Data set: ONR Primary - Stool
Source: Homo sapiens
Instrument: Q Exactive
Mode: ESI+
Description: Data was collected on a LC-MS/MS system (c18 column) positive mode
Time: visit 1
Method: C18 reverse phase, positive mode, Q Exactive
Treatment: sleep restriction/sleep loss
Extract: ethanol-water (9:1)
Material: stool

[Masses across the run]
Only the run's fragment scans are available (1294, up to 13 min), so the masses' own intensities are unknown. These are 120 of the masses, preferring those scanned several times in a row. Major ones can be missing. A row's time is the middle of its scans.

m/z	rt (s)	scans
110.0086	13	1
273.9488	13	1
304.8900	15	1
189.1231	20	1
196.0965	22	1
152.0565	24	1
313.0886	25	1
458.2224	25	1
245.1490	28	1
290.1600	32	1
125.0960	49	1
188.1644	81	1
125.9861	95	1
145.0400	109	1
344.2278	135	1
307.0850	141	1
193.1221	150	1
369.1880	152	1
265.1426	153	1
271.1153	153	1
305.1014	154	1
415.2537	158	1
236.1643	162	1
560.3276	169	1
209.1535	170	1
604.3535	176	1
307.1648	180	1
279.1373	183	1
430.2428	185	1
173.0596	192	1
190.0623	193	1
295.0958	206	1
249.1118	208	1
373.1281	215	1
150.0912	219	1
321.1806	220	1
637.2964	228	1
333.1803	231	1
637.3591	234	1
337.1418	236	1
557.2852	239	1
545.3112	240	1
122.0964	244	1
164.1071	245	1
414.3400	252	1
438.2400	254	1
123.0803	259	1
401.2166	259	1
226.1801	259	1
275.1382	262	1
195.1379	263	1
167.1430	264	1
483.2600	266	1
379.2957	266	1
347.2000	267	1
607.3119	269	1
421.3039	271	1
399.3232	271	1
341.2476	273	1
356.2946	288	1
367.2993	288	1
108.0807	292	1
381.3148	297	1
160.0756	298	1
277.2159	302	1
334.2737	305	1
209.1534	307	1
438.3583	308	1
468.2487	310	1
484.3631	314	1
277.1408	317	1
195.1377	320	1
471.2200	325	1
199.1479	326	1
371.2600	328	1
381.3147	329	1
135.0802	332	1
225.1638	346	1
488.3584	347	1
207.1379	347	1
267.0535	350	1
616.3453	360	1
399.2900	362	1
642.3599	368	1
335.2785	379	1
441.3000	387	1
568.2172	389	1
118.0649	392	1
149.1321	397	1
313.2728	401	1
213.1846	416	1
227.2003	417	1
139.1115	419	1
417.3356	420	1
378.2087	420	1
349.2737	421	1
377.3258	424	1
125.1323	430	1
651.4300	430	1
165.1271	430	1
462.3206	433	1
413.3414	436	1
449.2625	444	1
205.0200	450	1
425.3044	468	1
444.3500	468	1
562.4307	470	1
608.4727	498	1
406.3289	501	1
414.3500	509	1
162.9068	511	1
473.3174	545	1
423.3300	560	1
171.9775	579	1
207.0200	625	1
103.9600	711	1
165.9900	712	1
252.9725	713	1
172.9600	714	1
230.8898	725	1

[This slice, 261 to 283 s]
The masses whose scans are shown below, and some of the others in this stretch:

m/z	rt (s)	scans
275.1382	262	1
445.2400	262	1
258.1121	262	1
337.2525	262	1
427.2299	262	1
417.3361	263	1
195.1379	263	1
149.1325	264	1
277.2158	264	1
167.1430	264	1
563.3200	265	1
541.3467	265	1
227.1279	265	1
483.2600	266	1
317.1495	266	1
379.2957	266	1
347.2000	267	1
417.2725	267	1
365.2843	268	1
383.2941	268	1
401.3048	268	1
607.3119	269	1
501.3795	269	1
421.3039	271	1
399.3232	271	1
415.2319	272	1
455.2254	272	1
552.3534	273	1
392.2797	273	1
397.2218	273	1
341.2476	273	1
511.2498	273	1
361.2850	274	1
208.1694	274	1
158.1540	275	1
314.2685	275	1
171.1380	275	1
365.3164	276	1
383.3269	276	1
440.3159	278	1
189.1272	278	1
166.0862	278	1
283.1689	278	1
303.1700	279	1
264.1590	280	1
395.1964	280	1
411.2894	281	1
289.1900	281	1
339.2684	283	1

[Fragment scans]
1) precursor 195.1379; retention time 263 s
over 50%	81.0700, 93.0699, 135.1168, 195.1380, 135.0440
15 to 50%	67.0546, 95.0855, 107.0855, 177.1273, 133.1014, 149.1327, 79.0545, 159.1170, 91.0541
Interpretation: Ion formula C12H19O2+; adduct and structure open.
Assigned peaks: 195.1380 C12H19O2+ precursor | 177.1273 C12H17O+ | 159.1170 C12H15+ | 149.1327 C11H17+ | 135.1168 C10H15+ | 133.1014 C10H13+ | 107.0855 C8H11+ | 95.0855 C7H11+ | 93.0699 C7H9+ | 91.0541 C7H7+ | 81.0700 C6H9+ | 79.0545 C6H7+ | 67.0546 C5H7+

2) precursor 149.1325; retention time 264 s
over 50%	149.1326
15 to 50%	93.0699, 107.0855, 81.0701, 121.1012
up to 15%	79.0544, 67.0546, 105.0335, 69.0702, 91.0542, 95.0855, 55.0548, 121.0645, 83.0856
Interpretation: Ion formula C11H17+; adduct and structure open.
Assigned peaks: 149.1326 C11H17+ precursor | 121.1012 C9H13+ | 107.0855 C8H11+ | 95.0855 C7H11+ | 93.0699 C7H9+ | 91.0542 C7H7+ | 83.0856 C6H11+ | 81.0701 C6H9+ | 79.0544 C6H7+ | 69.0702 C5H9+ | 67.0546 C5H7+ | 55.0548 C4H7+

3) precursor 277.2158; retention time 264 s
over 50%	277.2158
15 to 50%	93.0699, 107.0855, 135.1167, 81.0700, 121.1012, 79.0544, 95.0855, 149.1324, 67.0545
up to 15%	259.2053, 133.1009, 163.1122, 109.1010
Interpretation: Ion formula C18H29O2+; adduct and structure open.
Assigned peaks: 277.2158 C18H29O2+ precursor | 259.2053 C18H27O+ | 163.1122 C11H15O+ | 149.1324 C11H17+ | 135.1167 C10H15+ | 133.1009 C10H13+ | 121.1012 C9H13+ | 109.1010 C8H13+ | 107.0855 C8H11+ | 95.0855 C7H11+ | 93.0699 C7H9+ | 81.0700 C6H9+ | 79.0544 C6H7+ | 67.0545 C5H7+

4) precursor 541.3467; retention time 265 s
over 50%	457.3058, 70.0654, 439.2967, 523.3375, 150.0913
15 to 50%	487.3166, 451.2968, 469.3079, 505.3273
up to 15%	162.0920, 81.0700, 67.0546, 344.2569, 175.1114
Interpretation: Best ion formula, uncertain: C28H49N2O8+.
Assigned peaks: 523.3375 C28H47N2O7+ | 505.3273 C28H45N2O6+ | 487.3166 C28H43N2O5+ | 457.3058 C27H41N2O4+ | 451.2968 C28H39N2O3+ | 439.2967 C27H39N2O3+ | 175.1114 C12H15O+ | 162.0920 C10H12NO+ | 150.0913 C9H12NO+ | 81.0700 C6H9+ | 70.0654 C4H8N+ | 67.0546 C5H7+

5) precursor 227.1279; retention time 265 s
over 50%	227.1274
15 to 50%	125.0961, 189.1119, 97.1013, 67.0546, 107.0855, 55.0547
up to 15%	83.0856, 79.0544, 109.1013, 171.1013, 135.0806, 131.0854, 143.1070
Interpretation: Ion formula C12H19O4+; adduct and structure open.
Assigned peaks: 227.1274 C12H19O4+ precursor | 189.1119 C9H17O4+ | 171.1013 C9H15O3+ | 143.1070 C8H15O2+ | 135.0806 C9H11O+ | 131.0854 C10H11+ | 125.0961 C8H13O+ | 109.1013 C8H13+ | 107.0855 C8H11+ | 97.1013 C7H13+ | 83.0856 C6H11+ | 79.0544 C6H7+ | 67.0546 C5H7+ | 55.0547 C4H7+

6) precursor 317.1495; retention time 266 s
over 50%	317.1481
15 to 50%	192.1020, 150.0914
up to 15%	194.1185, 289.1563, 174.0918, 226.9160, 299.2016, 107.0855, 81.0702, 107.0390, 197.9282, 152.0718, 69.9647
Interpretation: Ion C17H21N2O4+, likely [M+H]+ of C17H20N2O4; structure open. This scan alone may not settle the call.
Structure candidates for C17H20N2O4 [M+H]+, most likely first: CCC1=C(C)C(=O)NC1=Cc1[nH]c(C=O)c(CCC(=O)O)c1C (in silico) 0.10 | CCC1=C(C)C(=Cc2[nH]c(C=O)c(CCC(=O)O)c2C)NC1=O (in silico) 0.04 | other 0.86
Assigned peaks: 317.1481 C17H21N2O4+ precursor | 194.1185 C11H16NO2+ | 192.1020 C11H14NO2+ | 174.0918 C11H12NO+ | 150.0914 C9H12NO+ | 107.0855 C8H11+ | 81.0702 C6H9+

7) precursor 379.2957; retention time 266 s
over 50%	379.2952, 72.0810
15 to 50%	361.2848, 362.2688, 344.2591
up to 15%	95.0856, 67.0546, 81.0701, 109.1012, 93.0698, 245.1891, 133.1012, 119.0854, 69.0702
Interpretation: Ion C22H39N2O3+, likely [M+H]+ of C22H38N2O3; structure open.
Assigned peaks: 379.2952 C22H39N2O3+ precursor | 362.2688 C22H36NO3+ | 361.2848 C22H37N2O2+ | 344.2591 C22H34NO2+ | 245.1891 C17H25O+ | 133.1012 C10H13+ | 119.0854 C9H11+ | 109.1012 C8H13+ | 95.0856 C7H11+ | 93.0698 C7H9+ | 81.0701 C6H9+ | 72.0810 C4H10N+ | 69.0702 C5H9+ | 67.0546 C5H7+

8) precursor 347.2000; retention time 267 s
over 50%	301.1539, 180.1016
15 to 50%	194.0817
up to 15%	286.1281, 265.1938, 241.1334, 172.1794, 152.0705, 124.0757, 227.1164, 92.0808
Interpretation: Small ions: 124.0757 C7H10NO+.

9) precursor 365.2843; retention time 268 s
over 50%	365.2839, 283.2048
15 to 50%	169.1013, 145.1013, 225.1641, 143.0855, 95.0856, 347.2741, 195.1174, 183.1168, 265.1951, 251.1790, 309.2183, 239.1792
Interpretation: Ion formula C26H37O+; adduct and structure open.
Assigned peaks: 365.2839 C26H37O+ precursor | 347.2741 C26H35+ | 283.2048 C20H27O+ | 265.1951 C20H25+ | 251.1790 C19H23+ | 239.1792 C18H23+ | 225.1641 C17H21+ | 195.1174 C15H15+ | 183.1168 C14H15+ | 169.1013 C13H13+ | 145.1013 C11H13+ | 143.0855 C11H11+ | 95.0856 C7H11+

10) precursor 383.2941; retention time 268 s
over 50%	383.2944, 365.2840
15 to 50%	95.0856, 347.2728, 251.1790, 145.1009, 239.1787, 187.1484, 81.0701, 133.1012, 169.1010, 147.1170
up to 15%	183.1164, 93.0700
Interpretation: Ion formula C26H39O2+; adduct and structure open. Class: Steroids and steroid derivatives.
Assigned peaks: 383.2944 C26H39O2+ precursor | 365.2840 C26H37O+ | 347.2728 C26H35+ | 251.1790 C19H23+ | 239.1787 C18H23+ | 187.1484 C14H19+ | 183.1164 C14H15+ | 169.1010 C13H13+ | 147.1170 C11H15+ | 145.1009 C11H13+ | 133.1012 C10H13+ | 95.0856 C7H11+ | 93.0700 C7H9+ | 81.0701 C6H9+

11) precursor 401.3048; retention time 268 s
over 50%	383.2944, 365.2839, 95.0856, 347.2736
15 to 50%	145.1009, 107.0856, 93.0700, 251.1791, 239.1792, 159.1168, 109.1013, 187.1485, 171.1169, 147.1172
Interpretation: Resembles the [M+H-H2O]+ spectrum of Deoxycholic acid (CC(CCC(=O)O)C1CCC2C3CCC4CC(O)CCC4(C)C3CC(O)C12C, m/z 375.2894); the precursor differs by +C2H2. (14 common, 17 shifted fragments) That gives C26H41O3+. Treat the relationship as a lead only.
Assigned peaks: 383.2944 C26H39O2+ | 365.2839 C26H37O+ | 347.2736 C26H35+ | 187.1485 C14H19+ | 171.1169 C13H15+ | 159.1168 C12H15+ | 147.1172 C11H15+ | 145.1009 C11H13+ | 109.1013 C8H13+ | 107.0856 C8H11+ | 95.0856 C7H11+ | 93.0700 C7H9+

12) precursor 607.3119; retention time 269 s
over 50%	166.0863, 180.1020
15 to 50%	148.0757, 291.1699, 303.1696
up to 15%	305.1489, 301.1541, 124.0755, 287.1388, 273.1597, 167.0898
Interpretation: Ion formula C33H43N4O7+; adduct and structure open.
Assigned peaks: 305.1489 C16H21N2O4+ | 303.1696 C17H23N2O3+ | 301.1541 C17H21N2O3+ | 291.1699 C16H23N2O3+ | 287.1388 C16H19N2O3+ | 273.1597 C16H21N2O2+ | 180.1020 C10H14NO2+ | 166.0863 C9H12NO2+ | 148.0757 C9H10NO+ | 124.0755 C7H10NO+

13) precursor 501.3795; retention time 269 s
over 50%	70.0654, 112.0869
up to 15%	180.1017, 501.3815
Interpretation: Ranked ion formulas (unconfirmed): C29H49N4O3+, score 0.41. Small ions: 112.0869 C5H10N3+, 70.0654 C4H8N+. Commonly read as 70.0654 (proline immonium), though other structures fit.

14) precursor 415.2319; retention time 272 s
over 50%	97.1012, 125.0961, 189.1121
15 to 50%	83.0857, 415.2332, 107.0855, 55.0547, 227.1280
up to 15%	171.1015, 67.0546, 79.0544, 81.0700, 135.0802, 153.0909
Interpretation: Ion formula C21H35O8+; adduct and structure open.
Assigned peaks: 415.2332 C21H35O8+ precursor | 227.1280 C12H19O4+ | 189.1121 C9H17O4+ | 171.1015 C9H15O3+ | 153.0909 C9H13O2+ | 135.0802 C9H11O+ | 125.0961 C8H13O+ | 107.0855 C8H11+ | 97.1012 C7H13+ | 83.0857 C6H11+ | 81.0700 C6H9+ | 79.0544 C6H7+ | 67.0546 C5H7+ | 55.0547 C4H7+

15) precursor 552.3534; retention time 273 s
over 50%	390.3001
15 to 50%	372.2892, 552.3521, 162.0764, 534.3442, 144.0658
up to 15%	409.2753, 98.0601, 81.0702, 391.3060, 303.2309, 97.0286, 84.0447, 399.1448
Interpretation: Ion formula C30H50NO8+; adduct and structure open.
Assigned peaks: 552.3521 C30H50NO8+ precursor | 534.3442 C30H48NO7+ | 390.3001 C24H40NO3+ | 372.2892 C24H38NO2+ | 303.2309 C20H31O2+ | 162.0764 C6H12NO4+ | 144.0658 C6H10NO3+ | 98.0601 C5H8NO+ | 97.0286 C5H5O2+ | 84.0447 C4H6NO+ | 81.0702 C6H9+

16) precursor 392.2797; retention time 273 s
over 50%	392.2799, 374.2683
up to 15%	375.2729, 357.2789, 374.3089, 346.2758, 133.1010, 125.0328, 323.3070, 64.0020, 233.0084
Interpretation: Best ion formula, uncertain: C23H38NO4+.
Assigned peaks: 392.2799 C23H38NO4+ precursor | 374.2683 C23H36NO3+ | 133.1010 C10H13+

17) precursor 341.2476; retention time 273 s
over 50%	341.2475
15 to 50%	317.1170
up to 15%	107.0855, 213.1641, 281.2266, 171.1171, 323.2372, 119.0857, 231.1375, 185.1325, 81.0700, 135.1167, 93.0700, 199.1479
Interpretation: Ion C23H33O2+, likely [M+H-2H2O]+ of C23H36O4; structure open. Class: Steroids and steroid derivatives.
Structure candidates for C23H36O4 [M+H-2H2O]+, most likely first: CC(CC(=O)O)C1CCC2C3C=CC4CC(O)CCC4(C)C3CC(O)C12C 0.08 | CC(CC(=O)O)C1C=CC2C3C(O)CC4CC(O)CCC4(C)C3CCC12C (in silico) 0.03 | other 0.89
Assigned peaks: 341.2475 C23H33O2+ precursor | 323.2372 C23H31O+ | 281.2266 C21H29+ | 231.1375 C15H19O2+ | 213.1641 C16H21+ | 199.1479 C15H19+ | 185.1325 C14H17+ | 171.1171 C13H15+ | 135.1167 C10H15+ | 119.0857 C9H11+ | 107.0855 C8H11+ | 93.0700 C7H9+ | 81.0700 C6H9+

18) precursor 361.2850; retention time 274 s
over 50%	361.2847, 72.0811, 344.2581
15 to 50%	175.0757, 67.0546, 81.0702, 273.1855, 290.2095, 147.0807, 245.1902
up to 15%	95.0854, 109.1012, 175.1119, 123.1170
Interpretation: Ion formula C22H37N2O2+; adduct and structure open.
Assigned peaks: 361.2847 C22H37N2O2+ precursor | 344.2581 C22H34NO2+ | 273.1855 C18H25O2+ | 245.1902 C17H25O+ | 175.1119 C12H15O+ | 175.0757 C11H11O2+ | 147.0807 C10H11O+ | 123.1170 C9H15+ | 109.1012 C8H13+ | 95.0854 C7H11+ | 81.0702 C6H9+ | 72.0811 C4H10N+ | 67.0546 C5H7+

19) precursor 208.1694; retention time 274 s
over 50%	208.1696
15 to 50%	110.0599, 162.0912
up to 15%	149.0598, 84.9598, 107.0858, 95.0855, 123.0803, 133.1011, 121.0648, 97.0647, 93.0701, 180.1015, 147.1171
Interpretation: Best ion formula, uncertain: C13H22NO+.
Structure candidates for C13H21NO [M+H]+, most likely first: CC(=O)C1=CCC2(C)CCCC(N)C2C1 0.04 | CC(=O)C1=CC2C(N)CCCC2(C)CC1 0.03 | N-(3,5-dimethyl-1-adamantyl)formamide, CC12CC3CC(C)(C1)CC(NC=O)(C3)C2 0.03 | other 0.90
Assigned peaks: 208.1696 C13H22NO+ precursor | 147.1171 C11H15+ | 133.1011 C10H13+ | 123.0803 C8H11O+ | 121.0648 C8H9O+ | 110.0599 C6H8NO+ | 107.0858 C8H11+ | 97.0647 C6H9O+ | 95.0855 C7H11+ | 93.0701 C7H9+

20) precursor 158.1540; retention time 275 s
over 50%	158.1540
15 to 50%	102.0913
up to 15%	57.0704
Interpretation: Ion C9H20NO+, likely [M+H]+ of C9H19NO; structure open.
Assigned peaks: 158.1540 C9H20NO+ precursor | 102.0913 C5H12NO+ | 57.0704 C4H9+

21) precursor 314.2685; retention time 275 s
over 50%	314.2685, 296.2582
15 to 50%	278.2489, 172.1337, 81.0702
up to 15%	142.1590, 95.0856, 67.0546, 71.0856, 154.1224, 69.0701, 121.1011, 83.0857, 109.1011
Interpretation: Ion formula C18H36NO3+; adduct and structure open.
Assigned peaks: 314.2685 C18H36NO3+ precursor | 296.2582 C18H34NO2+ | 172.1337 C9H18NO2+ | 154.1224 C9H16NO+ | 142.1590 C9H20N+ | 121.1011 C9H13+ | 109.1011 C8H13+ | 95.0856 C7H11+ | 83.0857 C6H11+ | 81.0702 C6H9+ | 71.0856 C5H11+ | 69.0701 C5H9+ | 67.0546 C5H7+

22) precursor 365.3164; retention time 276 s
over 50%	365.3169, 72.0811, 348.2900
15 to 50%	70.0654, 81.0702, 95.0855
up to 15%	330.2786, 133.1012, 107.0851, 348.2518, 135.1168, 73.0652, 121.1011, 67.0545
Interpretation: Ion formula C22H41N2O2+; adduct and structure open.
Assigned peaks: 365.3169 C22H41N2O2+ precursor | 348.2900 C22H38NO2+ | 330.2786 C22H36NO+ | 135.1168 C10H15+ | 133.1012 C10H13+ | 121.1011 C9H13+ | 107.0851 C8H11+ | 95.0855 C7H11+ | 81.0702 C6H9+ | 73.0652 C4H9O+ | 72.0811 C4H10N+ | 70.0654 C4H8N+ | 67.0545 C5H7+

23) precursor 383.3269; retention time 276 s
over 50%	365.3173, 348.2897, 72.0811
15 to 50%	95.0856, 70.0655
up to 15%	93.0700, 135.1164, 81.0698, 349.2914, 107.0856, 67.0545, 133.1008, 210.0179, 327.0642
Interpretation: Ion C22H43N2O3+, likely [M+H]+ of C22H42N2O3; structure open.
Assigned peaks: 365.3173 C22H41N2O2+ | 348.2897 C22H38NO2+ | 135.1164 C10H15+ | 133.1008 C10H13+ | 107.0856 C8H11+ | 95.0856 C7H11+ | 93.0700 C7H9+ | 81.0698 C6H9+ | 72.0811 C4H10N+ | 70.0655 C4H8N+ | 67.0545 C5H7+

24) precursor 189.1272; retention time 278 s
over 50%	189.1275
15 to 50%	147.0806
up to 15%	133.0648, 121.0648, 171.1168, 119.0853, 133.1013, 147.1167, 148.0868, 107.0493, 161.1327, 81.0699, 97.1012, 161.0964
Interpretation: Ion formula C13H17O+; adduct and structure open.
Assigned peaks: 189.1275 C13H17O+ precursor | 171.1168 C13H15+ | 161.1327 C12H17+ | 161.0964 C11H13O+ | 147.1167 C11H15+ | 147.0806 C10H11O+ | 133.1013 C10H13+ | 133.0648 C9H9O+ | 121.0648 C8H9O+ | 119.0853 C9H11+ | 107.0493 C7H7O+ | 97.1012 C7H13+ | 81.0699 C6H9+

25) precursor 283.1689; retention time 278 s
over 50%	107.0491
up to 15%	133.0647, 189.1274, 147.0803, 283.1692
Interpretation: Ion formula C19H23O2+; adduct and structure open.
Structure candidates for C19H24O3 [M+H-H2O]+, most likely first: Centrolobol, Oc1ccc(CCCCC(O)CCc2ccc(O)cc2)cc1 0.10 | other 0.90
Assigned peaks: 283.1692 C19H23O2+ precursor | 189.1274 C13H17O+ | 147.0803 C10H11O+ | 133.0647 C9H9O+ | 107.0491 C7H7O+

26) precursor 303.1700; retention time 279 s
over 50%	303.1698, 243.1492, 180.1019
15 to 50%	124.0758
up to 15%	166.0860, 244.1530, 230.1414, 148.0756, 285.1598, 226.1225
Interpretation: Ion C17H23N2O3+, likely [M+H]+ of C17H22N2O3; structure open. Class: Tetrapyrroles and derivatives.
Structure candidates for C17H22N2O3 [M+H]+, most likely first: CCC1=C(C)C(=O)NC1=Cc1[nH]c(C)c(CCC(=O)O)c1C 0.17 | CCC1=C(C)C(=O)NC1=Cc1[nH]c(C)c(CC(=O)OC)c1C 0.04 | C=CC1=C(C)C(Cc2[nH]cc(CCC(=O)OC)c2C)NC1=O 0.04 | other 0.75
Assigned peaks: 303.1698 C17H23N2O3+ precursor | 285.1598 C17H21N2O2+ | 243.1492 C15H19N2O+ | 226.1225 C15H16NO+ | 180.1019 C10H14NO2+ | 166.0860 C9H12NO2+ | 148.0756 C9H10NO+ | 124.0758 C7H10NO+

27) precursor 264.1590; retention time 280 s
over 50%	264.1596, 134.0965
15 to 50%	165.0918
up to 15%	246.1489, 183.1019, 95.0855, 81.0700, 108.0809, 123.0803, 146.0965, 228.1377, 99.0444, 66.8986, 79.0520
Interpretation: Ion formula C15H22NO3+; adduct and structure open.
Assigned peaks: 264.1596 C15H22NO3+ precursor | 246.1489 C15H20NO2+ | 228.1377 C15H18NO+ | 183.1019 C10H15O3+ | 165.0918 C10H13O2+ | 146.0965 C10H12N+ | 134.0965 C9H12N+ | 123.0803 C8H11O+ | 108.0809 C7H10N+ | 99.0444 C5H7O2+ | 95.0855 C7H11+ | 81.0700 C6H9+

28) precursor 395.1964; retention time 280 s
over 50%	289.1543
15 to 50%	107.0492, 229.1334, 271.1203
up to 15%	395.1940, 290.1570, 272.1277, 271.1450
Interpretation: Ion C23H27N2O4+, likely [M+H]+ of C23H26N2O4; structure open.
Assigned peaks: 395.1940 C23H27N2O4+ precursor | 289.1543 C16H21N2O3+ | 272.1277 C16H18NO3+ | 271.1450 C16H19N2O2+ | 271.1203 C16H17NO3+• | 229.1334 C14H17N2O+ | 107.0492 C7H7O+

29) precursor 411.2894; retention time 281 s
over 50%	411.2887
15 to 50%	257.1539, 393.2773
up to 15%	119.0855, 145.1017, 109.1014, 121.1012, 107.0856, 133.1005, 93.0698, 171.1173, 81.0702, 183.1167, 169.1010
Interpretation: Ion formula C27H39O3+; adduct and structure open.
Assigned peaks: 411.2887 C27H39O3+ precursor | 393.2773 C27H37O2+ | 257.1539 C17H21O2+ | 183.1167 C14H15+ | 171.1173 C13H15+ | 169.1010 C13H13+ | 145.1017 C11H13+ | 133.1005 C10H13+ | 121.1012 C9H13+ | 119.0855 C9H11+ | 109.1014 C8H13+ | 107.0856 C8H11+ | 93.0698 C7H9+ | 81.0702 C6H9+

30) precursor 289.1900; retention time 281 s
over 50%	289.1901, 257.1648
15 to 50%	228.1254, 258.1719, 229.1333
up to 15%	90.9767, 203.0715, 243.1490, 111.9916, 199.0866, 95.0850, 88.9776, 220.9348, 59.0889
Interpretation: Best ion formula, uncertain: C17H25N2O2+.
Assigned peaks: 289.1901 C17H25N2O2+ precursor | 258.1719 C16H22N2O+• | 257.1648 C16H21N2O+ | 243.1490 C15H19N2O+ | 229.1333 C14H17N2O+ | 228.1254 C14H16N2O+• | 95.0850 C7H11+

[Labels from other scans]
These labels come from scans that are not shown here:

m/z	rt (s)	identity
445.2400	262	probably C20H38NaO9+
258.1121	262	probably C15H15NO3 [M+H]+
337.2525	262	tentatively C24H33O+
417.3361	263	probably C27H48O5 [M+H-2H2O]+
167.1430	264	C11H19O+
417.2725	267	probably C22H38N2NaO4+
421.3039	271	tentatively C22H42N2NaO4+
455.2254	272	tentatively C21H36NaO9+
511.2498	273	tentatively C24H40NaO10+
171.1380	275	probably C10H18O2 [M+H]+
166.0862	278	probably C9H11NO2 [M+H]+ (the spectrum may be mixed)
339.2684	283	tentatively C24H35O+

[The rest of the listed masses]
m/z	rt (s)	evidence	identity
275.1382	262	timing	probably [M+NH4]+ of the molecule that gives 258.1121 (C15H15NO3)
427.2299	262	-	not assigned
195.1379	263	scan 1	C12H19O2+
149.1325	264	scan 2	C11H17+
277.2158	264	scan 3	C18H29O2+
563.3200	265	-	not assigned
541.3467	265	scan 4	tentatively C28H49N2O8+
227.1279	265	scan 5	C12H19O4+
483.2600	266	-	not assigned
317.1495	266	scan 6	probably C17H20N2O4 [M+H]+
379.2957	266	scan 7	probably C22H38N2O3 [M+H]+
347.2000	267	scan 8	not assigned
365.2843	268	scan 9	C26H37O+
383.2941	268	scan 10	C26H39O2+
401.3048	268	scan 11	C26H41O3+
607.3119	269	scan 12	C33H43N4O7+
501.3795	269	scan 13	not assigned
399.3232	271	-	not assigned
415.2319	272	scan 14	C21H35O8+
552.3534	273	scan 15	C30H50NO8+
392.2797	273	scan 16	tentatively C23H38NO4+
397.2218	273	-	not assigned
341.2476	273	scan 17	probably C23H36O4 [M+H-2H2O]+
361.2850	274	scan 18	C22H37N2O2+
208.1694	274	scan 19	tentatively C13H22NO+
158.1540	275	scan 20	probably C9H19NO [M+H]+
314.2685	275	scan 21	C18H36NO3+
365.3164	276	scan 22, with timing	probably [M+H-H2O]+ of the molecule that gives 383.3269 (C22H42N2O3)
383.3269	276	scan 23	probably C22H42N2O3 [M+H]+
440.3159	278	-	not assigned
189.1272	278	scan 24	C13H17O+
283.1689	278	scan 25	C19H23O2+
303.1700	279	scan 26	probably C17H22N2O3 [M+H]+
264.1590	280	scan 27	C15H22NO3+
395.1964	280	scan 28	probably C23H26N2O4 [M+H]+
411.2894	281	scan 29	C27H39O3+
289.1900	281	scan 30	tentatively C17H25N2O2+

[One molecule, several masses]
- At 262 s, 2 masses probably come from one molecule, C15H15NO3: 258.1121 [M+H]+ and 275.1382 [M+NH4]+.
- At 276 s, 2 masses probably come from one molecule, C22H42N2O3: 383.3269 [M+H]+ and 365.3164 [M+H-H2O]+.